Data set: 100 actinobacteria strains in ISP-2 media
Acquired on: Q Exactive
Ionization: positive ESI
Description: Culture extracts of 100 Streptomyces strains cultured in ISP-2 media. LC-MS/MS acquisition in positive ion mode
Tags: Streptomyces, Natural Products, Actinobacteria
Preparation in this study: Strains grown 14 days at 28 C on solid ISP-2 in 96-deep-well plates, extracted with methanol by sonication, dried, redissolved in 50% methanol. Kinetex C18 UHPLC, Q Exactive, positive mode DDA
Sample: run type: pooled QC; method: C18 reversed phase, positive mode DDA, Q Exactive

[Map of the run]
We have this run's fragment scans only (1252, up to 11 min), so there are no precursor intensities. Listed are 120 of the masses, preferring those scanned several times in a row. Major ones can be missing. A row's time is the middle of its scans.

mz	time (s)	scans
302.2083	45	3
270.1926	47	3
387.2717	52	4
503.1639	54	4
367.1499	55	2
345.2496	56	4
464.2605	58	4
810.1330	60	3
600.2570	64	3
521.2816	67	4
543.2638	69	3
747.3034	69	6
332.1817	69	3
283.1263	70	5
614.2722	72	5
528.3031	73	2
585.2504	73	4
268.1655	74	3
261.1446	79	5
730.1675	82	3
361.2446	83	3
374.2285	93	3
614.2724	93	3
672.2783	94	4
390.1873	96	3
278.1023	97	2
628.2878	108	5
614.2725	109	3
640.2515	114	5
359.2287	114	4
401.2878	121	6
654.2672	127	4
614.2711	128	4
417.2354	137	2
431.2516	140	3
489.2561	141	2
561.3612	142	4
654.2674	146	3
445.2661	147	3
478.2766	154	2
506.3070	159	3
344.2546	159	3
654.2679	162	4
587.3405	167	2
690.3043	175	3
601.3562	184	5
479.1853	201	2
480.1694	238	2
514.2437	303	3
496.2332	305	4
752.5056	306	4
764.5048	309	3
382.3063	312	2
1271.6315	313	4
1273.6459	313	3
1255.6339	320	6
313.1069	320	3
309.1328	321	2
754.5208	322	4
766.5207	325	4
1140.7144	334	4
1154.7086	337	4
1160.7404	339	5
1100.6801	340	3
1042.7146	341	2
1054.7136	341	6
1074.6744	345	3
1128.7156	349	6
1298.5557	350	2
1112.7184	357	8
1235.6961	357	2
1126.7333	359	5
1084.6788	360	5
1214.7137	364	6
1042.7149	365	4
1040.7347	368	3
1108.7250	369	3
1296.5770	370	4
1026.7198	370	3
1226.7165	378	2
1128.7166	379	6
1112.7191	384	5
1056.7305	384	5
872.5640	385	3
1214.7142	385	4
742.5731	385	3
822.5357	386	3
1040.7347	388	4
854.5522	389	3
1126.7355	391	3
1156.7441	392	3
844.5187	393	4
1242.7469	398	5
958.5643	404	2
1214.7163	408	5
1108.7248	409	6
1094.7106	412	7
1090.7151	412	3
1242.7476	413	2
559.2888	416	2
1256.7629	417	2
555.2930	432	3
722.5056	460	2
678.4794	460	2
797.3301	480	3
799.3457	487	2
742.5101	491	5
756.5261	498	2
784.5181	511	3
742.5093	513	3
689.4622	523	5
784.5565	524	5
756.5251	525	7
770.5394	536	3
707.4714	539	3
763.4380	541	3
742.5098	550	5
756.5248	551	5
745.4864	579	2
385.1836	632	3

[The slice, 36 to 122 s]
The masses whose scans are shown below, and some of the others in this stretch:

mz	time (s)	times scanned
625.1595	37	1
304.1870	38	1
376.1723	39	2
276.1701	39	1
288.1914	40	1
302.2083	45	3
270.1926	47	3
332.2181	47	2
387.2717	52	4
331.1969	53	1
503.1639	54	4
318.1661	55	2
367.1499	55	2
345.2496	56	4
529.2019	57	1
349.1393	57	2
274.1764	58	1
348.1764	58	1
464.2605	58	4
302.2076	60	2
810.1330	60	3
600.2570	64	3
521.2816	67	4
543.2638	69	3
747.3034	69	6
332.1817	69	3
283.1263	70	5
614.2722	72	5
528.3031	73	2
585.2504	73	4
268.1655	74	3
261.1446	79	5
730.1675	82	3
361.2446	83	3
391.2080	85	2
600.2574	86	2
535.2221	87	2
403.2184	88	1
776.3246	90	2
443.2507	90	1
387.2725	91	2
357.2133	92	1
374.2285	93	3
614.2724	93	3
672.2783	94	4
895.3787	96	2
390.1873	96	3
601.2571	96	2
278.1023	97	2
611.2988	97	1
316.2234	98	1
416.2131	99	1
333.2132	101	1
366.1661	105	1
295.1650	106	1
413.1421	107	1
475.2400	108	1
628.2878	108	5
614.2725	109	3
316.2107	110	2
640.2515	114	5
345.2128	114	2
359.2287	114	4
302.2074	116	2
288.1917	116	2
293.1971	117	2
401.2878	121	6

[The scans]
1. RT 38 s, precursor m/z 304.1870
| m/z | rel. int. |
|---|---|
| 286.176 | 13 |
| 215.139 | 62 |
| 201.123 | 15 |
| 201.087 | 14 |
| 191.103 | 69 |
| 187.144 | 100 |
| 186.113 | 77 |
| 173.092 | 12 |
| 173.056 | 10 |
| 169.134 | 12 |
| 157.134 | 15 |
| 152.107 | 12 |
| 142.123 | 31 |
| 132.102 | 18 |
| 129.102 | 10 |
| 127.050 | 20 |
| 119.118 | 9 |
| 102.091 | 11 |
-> Fragments: 187.144 C9H19N2O2+, 186.113 C9H16NO3+. Ion C13H26N3O5+, likely [M+H]+ of C13H25N3O5; structure open. Confidence 1.00. Class: Polypeptides.

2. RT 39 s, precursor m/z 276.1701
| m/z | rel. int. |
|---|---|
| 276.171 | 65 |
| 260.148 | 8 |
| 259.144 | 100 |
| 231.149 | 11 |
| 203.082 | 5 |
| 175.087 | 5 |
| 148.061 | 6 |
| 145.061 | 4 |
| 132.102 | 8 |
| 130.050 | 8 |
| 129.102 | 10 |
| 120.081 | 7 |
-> Fragment formulas: 259.144 C15H19N2O2+, 231.149 C14H19N2O+. The ion is C15H22N3O2+. Confidence 0.99. Class: Carboxylic acids and derivatives.
Ranked candidates for C15H21N3O2 [M+H]+: 3-(4-aminobutyl)-6-benzylpiperazine-2,5-dione, NCCCCC1NC(=O)C(Cc2ccccc2)NC1=O 0.39 | not listed 0.61

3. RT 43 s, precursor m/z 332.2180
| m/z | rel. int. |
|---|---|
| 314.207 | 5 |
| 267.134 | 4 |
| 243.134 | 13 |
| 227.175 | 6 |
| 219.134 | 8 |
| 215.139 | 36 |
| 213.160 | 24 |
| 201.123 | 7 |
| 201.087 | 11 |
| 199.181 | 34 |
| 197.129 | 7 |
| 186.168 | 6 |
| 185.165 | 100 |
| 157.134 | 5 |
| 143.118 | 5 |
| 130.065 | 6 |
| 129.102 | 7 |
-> Assigned product ions: 215.139 C10H19N2O3+, 199.181 C11H23N2O+, 185.165 C10H21N2O+. Ion C15H30N3O5+, likely [M+H]+ of C15H29N3O5; structure open. Confidence 0.96.

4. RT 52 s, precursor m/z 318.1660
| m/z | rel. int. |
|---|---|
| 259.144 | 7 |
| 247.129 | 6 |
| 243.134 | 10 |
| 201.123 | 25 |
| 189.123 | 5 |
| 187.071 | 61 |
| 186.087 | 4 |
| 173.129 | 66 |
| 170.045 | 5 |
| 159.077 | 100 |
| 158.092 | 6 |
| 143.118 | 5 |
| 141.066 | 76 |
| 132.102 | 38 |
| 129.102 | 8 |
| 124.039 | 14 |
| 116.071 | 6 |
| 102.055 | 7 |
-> Peaks explained: 187.071 C7H11N2O4+, 173.129 C8H17N2O2+, 159.077 C6H11N2O3+, 141.066 C6H9N2O2+. Ion C13H24N3O6+, likely [M+H]+ of C13H23N3O6; structure open. Confidence 0.98.

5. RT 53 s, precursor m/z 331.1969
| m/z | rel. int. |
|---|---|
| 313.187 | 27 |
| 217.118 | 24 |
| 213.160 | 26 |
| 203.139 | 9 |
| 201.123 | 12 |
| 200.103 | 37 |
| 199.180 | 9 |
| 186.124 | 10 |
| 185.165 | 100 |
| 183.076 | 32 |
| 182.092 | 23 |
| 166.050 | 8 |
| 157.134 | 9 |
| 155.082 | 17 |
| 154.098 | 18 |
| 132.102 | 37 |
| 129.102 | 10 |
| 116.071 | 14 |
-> Assigned product ions: 200.103 C8H14N3O3+, 185.165 C10H21N2O+. Ion C14H27N4O5+, likely [M+H]+ of C14H26N4O5; structure open. Confidence 0.95.

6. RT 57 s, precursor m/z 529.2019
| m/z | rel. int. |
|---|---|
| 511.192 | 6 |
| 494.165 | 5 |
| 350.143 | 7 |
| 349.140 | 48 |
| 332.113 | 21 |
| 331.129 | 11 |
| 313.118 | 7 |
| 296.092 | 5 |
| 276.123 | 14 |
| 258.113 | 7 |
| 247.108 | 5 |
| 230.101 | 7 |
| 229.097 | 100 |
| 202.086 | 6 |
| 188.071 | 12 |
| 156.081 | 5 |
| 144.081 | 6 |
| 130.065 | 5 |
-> Ion C23H33N2O12+, likely [M+H]+ of C23H32N2O12; structure open. Confidence 0.98.

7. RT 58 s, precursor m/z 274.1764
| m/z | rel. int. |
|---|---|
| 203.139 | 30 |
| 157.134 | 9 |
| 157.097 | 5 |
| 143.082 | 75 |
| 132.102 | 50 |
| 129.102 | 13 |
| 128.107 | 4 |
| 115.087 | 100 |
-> Assigned ions: 143.082 C6H11N2O2+, 132.102 C6H14NO2+, 115.087 C5H11N2O+. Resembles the [M+H]+ spectrum of Ala-Ala-Ala (CC(N)C(=O)NC(C)C(=O)NC(C)C(=O)O, m/z 232.1292); the precursor differs by +C3H6. So [M+H]+ of C12H23N3O4. The formula is firmer than the structure.

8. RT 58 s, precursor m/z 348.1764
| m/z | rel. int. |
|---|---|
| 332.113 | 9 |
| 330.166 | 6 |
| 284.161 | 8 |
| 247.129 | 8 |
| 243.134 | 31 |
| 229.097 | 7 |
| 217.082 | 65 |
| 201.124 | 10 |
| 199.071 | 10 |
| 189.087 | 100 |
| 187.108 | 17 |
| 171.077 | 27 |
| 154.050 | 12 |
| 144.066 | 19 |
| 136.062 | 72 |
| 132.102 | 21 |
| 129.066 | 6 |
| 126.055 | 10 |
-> Fragments: 243.134 C11H19N2O4+, 217.082 C8H13N2O5+, 189.087 C7H13N2O4+. Ion C14H26N3O7+, likely [M+H]+ of C14H25N3O7; structure open. Confidence 0.99.

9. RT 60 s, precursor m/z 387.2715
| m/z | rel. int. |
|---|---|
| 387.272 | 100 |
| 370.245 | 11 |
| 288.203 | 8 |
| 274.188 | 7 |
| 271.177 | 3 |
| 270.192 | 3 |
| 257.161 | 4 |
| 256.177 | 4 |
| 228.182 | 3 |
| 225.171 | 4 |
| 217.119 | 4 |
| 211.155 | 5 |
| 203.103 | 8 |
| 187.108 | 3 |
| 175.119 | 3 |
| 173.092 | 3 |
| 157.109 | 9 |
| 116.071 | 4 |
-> Assigned ions: 370.245 C17H32N5O4+, 203.103 C8H15N2O4+, 157.109 C6H13N4O+. Ion C17H35N6O4+, likely [M+H]+ of C17H34N6O4; structure open. Confidence 0.98. Class: Polypeptides.
Ranked candidates for C17H34N6O4 [M+H]+: Arg-Val-Ile, CCC(C)C(NC(=O)C(NC(=O)C(N)CCCN=C(N)N)C(C)C)C(=O)O 0.13 | not listed 0.87

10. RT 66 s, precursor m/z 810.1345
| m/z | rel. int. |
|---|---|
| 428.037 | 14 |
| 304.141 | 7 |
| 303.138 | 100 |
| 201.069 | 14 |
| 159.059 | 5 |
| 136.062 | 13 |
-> Characteristic ions: 136.062 protonated adenine. [M+H]+ of Acetyl-CoA (C23H38N7O17P3S); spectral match. O=P(O)(O)OC1C(COP(=O)(O)OP(=O)(O)OCC(C)(C)C(O)C(=O)NCCC(=O)NCCSC(C)=O)OC(n2cnc3c(N)ncnc32)C1O. Compound class: Lipids and lipid-like molecules / Fatty Acyls.

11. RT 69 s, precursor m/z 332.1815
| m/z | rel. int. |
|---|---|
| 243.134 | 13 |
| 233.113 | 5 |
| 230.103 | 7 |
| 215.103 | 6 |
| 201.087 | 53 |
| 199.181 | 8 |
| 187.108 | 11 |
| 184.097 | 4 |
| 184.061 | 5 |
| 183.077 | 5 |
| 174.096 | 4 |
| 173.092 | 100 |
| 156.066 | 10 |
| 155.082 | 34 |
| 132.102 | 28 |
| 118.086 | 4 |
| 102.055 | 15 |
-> Peaks explained: 243.134 C11H19N2O4+, 201.087 C8H13N2O4+, 173.092 C7H13N2O3+, 155.082 C7H11N2O2+, 132.102 C6H14NO2+, 102.055 C4H8NO2+. Ion C14H26N3O6+, likely [M+H]+ of C14H25N3O6; structure open. Confidence 1.00.

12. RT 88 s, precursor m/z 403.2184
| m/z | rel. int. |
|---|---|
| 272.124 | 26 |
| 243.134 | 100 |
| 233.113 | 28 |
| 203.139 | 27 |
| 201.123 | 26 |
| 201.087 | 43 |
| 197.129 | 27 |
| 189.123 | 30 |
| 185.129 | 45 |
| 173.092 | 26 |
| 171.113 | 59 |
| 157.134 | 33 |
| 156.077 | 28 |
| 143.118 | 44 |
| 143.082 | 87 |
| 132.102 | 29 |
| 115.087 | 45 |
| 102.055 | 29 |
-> Fragment formulas: 243.134 C11H19N2O4+, 185.129 C9H17N2O2+, 171.113 C8H15N2O2+, 143.118 C7H15N2O+, 143.082 C6H11N2O2+, 115.087 C5H11N2O+. Ion C17H31N4O7+, likely [M+H]+ of C17H30N4O7; structure open. Confidence 0.96. Class: Polypeptides.

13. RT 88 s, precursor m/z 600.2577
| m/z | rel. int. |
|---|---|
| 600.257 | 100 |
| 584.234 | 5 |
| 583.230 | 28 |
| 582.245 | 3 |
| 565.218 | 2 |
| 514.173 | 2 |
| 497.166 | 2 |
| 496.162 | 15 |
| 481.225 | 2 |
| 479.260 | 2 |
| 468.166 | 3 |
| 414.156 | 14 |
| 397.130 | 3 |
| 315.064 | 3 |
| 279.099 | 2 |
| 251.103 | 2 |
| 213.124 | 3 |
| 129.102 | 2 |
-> Assigned product ions: 583.230 C28H32FN6O7+, 582.245 C28H33FN7O6+, 496.162 C24H23FN5O6+, 397.130 C20H18FN4O4+. Formula only (level 4): C28H34FN7O7, [M+H]+.

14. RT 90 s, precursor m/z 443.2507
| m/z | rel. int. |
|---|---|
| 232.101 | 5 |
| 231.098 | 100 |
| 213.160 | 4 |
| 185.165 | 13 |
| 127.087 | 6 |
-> Fragment formulas: 231.098 C9H15N2O5+, 185.165 C10H21N2O+, 127.087 C6H11N2O+. Ion C20H35N4O7+, likely [M+H]+ of C20H34N4O7; structure open. Confidence 0.98.

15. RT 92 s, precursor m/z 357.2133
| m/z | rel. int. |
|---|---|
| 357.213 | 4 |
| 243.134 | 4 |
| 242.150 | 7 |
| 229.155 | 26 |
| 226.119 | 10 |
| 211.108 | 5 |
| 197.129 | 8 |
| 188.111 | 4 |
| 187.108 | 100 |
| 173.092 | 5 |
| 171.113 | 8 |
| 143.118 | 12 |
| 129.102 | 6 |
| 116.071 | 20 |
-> Peaks explained: 229.155 C11H21N2O3+, 187.108 C8H15N2O3+. Ion C16H29N4O5+, likely [M+H]+ of C16H28N4O5; structure open. Confidence 1.00.

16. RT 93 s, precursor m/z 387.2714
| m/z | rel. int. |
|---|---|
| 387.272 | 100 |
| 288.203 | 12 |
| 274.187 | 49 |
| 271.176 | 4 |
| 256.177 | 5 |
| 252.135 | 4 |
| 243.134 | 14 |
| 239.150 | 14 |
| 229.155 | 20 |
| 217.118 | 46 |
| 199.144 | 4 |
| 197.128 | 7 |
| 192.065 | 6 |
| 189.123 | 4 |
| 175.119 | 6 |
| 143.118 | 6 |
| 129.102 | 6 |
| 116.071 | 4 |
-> Peaks explained: 274.187 C11H24N5O3+, 217.118 C9H17N2O4+. Formula only (level 4): C17H34N6O4, [M+H]+.

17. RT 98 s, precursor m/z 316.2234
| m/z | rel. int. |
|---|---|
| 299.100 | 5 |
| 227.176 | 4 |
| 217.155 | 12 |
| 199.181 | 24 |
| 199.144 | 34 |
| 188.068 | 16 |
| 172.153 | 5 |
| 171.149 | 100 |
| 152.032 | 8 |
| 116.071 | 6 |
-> Peaks explained: 217.155 C10H21N2O3+, 199.181 C11H23N2O+, 199.144 C10H19N2O2+, 171.149 C9H19N2O+. Ion C15H30N3O4+, likely [M+H]+ of C15H29N3O4; structure open. Confidence 0.96.
Ranked candidates for C15H29N3O4 [M+H]+: CC(C)C(N)C(=O)NC(C(=O)NC(C(=O)O)C(C)C)C(C)C 0.46 | not listed 0.54

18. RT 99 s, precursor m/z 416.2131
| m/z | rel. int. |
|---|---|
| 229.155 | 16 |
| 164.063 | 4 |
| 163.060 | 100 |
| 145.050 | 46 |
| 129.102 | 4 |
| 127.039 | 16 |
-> Ion C16H34NO11+, likely [M+NH4]+ of C16H30O11; structure open. Confidence 0.97.
Ranked candidates for C16H30O11 [M+NH4]+: CCCCOC1OC(CO)C(OC2OC(CO)C(O)C(O)C2O)C(O)C1O 0.09 | CC(C)(C)OC1OC(COC2OC(CO)C(O)C(O)C2O)C(O)C(O)C1O 0.04 | not listed 0.87

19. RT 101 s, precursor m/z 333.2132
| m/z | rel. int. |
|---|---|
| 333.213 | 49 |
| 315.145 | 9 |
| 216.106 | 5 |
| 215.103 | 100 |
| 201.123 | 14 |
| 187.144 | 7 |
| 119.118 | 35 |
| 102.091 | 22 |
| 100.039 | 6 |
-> Peaks explained: 215.103 C9H15N2O4+, 119.118 C5H15N2O+. Ion C14H29N4O5+, likely [M+H]+ of C14H28N4O5; structure open. Confidence 0.96.
Ranked candidates for C14H28N4O5 [M+H]+: NCCCCCN(O)C(=O)CCC(=O)NCCCCC[N+](=O)[O-] (in silico) 0.18 | not listed 0.82

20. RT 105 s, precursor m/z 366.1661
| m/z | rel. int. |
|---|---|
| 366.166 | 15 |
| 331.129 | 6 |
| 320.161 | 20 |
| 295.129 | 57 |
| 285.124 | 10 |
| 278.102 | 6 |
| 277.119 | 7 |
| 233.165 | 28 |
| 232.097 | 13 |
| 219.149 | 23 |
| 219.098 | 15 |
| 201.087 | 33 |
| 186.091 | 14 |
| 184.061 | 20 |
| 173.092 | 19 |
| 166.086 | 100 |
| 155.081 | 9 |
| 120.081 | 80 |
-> Peaks explained: 295.129 C14H19N2O5+, 166.086 C9H12NO2+, 120.081 C8H10N+. Ion C17H24N3O6+, likely [M+H]+ of C17H23N3O6; structure open. Confidence 1.00. Class: Carboxylic acids and derivatives.
Ranked candidates for C17H23N3O6 [M+H]+: CC(N)C(=O)NC(CCC(=O)NC(Cc1ccccc1)C(=O)O)C(=O)O (in silico) 0.10 | Ala-Glu-Phe, CC(N)C(=O)NC(CCC(=O)O)C(=O)NC(Cc1ccccc1)C(=O)O 0.05 | not listed 0.85

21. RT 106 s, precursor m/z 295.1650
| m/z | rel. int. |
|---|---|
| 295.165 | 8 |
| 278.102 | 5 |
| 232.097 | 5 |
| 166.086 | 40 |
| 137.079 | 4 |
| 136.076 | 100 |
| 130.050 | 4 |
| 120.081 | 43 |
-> Characteristic ions: 136.076 tyrosine immonium, 120.081 phenylalanine immonium. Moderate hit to H-Tyr-Leu-OH, CC(C)CC(NC(=O)C(N)Cc1ccc(O)cc1)C(=O)O; C15H22N2O4 as [M+H]+. The formula is firmer than the structure. Compound class: Organic acids and derivatives > Carboxylic acids and derivatives.

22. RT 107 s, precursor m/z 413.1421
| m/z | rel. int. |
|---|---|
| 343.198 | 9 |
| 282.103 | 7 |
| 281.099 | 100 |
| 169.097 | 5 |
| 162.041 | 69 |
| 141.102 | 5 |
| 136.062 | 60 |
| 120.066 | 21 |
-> Losses: C5H8O4 (an anhydropentose) to 281.099. Diagnostic: 136.062 protonated adenine. Formula C15H20N6O8, ion [M+H]+. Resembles N6-Threonylcarbamoyladenosine (CC(O)C(NC(=O)Nc1ncnc2c1ncn2C1OC(CO)C(O)C1O)C(=O)O) but not peak for peak; possibly an isomer. Compound class: Nucleosides, nucleotides, and analogues > Purine nucleosides.

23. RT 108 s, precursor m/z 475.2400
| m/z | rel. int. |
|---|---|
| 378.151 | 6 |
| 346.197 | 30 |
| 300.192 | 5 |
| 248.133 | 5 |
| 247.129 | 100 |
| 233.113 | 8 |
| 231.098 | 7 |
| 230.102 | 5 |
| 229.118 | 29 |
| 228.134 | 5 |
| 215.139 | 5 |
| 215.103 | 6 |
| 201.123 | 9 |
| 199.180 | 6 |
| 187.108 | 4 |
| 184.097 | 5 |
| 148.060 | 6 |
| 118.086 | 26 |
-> Fragment formulas: 346.197 C15H28N3O6+, 247.129 C10H19N2O5+, 229.118 C10H17N2O4+, 118.086 C5H12NO2+. Ion C20H35N4O9+, likely [M+H]+ of C20H34N4O9; structure open. Confidence 0.96.

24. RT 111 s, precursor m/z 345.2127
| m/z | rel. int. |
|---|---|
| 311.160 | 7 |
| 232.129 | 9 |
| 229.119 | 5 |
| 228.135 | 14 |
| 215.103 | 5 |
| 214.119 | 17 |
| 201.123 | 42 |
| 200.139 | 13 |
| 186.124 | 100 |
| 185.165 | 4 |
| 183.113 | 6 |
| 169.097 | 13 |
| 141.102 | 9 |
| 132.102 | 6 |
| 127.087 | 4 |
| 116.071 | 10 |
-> Assigned ions: 228.135 C10H18N3O3+, 214.119 C9H16N3O3+, 201.123 C9H17N2O3+, 186.124 C8H16N3O2+. Ion C15H29N4O5+, likely [M+H]+ of C15H28N4O5; structure open. Confidence 0.97.

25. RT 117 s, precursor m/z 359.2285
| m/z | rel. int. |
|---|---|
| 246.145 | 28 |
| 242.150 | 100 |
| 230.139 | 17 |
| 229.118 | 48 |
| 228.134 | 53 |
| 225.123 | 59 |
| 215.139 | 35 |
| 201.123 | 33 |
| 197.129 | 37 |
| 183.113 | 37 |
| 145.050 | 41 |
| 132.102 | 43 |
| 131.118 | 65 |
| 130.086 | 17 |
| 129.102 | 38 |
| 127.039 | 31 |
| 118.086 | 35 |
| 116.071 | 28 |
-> Assigned product ions: 242.150 C11H20N3O3+, 225.123 C11H17N2O3+, 131.118 C6H15N2O+. Ion C16H31N4O5+, likely [M+H]+ of C16H30N4O5; structure open. Confidence 0.99.

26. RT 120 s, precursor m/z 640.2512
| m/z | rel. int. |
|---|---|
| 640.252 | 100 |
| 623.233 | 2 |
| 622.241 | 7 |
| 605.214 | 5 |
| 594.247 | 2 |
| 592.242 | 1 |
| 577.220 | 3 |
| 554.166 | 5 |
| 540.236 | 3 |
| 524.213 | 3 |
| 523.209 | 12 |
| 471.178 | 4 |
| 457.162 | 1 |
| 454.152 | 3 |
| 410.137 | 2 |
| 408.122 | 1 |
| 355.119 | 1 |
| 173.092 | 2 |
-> Neutral losses: H2O to 622.241, H2O + NH3 to 605.214, CH2O2 to 594.247. Low-mass fragments fit 173.092 C7H13N2O3+. Ranked ion formulas (unconfirmed): C33H34N7O7+ 0.22.

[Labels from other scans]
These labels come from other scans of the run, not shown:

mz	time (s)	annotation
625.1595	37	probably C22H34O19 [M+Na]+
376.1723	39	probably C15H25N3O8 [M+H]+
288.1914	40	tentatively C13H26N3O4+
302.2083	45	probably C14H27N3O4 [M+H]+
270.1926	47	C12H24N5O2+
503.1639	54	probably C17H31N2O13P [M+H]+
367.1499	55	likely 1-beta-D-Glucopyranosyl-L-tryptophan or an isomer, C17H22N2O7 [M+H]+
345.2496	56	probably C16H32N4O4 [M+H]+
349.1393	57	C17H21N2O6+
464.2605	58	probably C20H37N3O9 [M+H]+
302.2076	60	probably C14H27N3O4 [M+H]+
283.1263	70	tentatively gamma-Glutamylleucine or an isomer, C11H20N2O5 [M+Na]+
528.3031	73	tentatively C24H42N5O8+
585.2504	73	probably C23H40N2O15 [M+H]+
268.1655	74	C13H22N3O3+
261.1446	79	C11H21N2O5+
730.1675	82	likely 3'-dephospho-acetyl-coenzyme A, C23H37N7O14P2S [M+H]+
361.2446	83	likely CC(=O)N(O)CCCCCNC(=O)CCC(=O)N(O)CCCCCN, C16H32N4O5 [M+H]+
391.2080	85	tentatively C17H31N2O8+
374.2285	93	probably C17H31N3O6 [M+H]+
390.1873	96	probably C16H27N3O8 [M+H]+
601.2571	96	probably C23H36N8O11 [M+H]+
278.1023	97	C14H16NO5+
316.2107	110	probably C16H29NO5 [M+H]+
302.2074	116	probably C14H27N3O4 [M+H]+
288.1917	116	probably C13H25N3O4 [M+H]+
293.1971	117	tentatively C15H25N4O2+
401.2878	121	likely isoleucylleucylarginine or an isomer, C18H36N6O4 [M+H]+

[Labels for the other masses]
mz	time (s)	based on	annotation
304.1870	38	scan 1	probably C13H25N3O5 [M+H]+
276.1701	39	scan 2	C15H22N3O2+
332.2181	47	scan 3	probably C15H29N3O5 [M+H]+
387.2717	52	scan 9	probably C17H34N6O4 [M+H]+
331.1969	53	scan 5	probably C14H26N4O5 [M+H]+
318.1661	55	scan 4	probably C13H23N3O6 [M+H]+
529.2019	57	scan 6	probably C23H32N2O12 [M+H]+
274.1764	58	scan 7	probably C12H23N3O4 [M+H]+
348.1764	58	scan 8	probably C14H25N3O7 [M+H]+
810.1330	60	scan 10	putatively Acetyl-CoA, C23H38N7O17P3S [M+H]+
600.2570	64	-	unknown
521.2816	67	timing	probably [2M+H]+ of the molecule that gives 283.1263 (tentatively gamma-Glutamylleucine or an isomer)
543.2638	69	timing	probably [2M+Na]+ of the molecule that gives 283.1263 (tentatively gamma-Glutamylleucine or an isomer)
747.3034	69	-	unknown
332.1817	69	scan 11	probably C14H25N3O6 [M+H]+
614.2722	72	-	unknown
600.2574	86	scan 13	probably C28H34FN7O7 [M+H]+
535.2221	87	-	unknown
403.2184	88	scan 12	probably C17H30N4O7 [M+H]+
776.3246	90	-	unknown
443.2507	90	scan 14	probably C20H34N4O7 [M+H]+
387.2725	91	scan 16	probably C17H34N6O4 [M+H]+
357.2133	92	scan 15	probably C16H28N4O5 [M+H]+
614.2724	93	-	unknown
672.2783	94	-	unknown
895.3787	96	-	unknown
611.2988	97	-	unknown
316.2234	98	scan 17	probably C15H29N3O4 [M+H]+
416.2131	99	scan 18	probably C16H30O11 [M+NH4]+
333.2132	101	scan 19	probably C14H28N4O5 [M+H]+
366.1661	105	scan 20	probably C17H23N3O6 [M+H]+
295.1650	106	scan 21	tentatively H-Tyr-Leu-OH or an isomer, C15H22N2O4 [M+H]+
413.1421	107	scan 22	tentatively N6-Threonylcarbamoyladenosine or an isomer, C15H20N6O8 [M+H]+
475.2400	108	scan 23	probably C20H34N4O9 [M+H]+
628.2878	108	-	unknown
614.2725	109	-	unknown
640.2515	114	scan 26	unknown
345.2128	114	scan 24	probably C15H28N4O5 [M+H]+
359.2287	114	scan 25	probably C16H30N4O5 [M+H]+

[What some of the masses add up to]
- At 70 s, 3 masses probably come from one molecule, tentatively gamma-Glutamylleucine or an isomer (C11H20N2O5): 283.1263 [M+Na]+, 521.2816 [2M+H]+ and 543.2638 [2M+Na]+.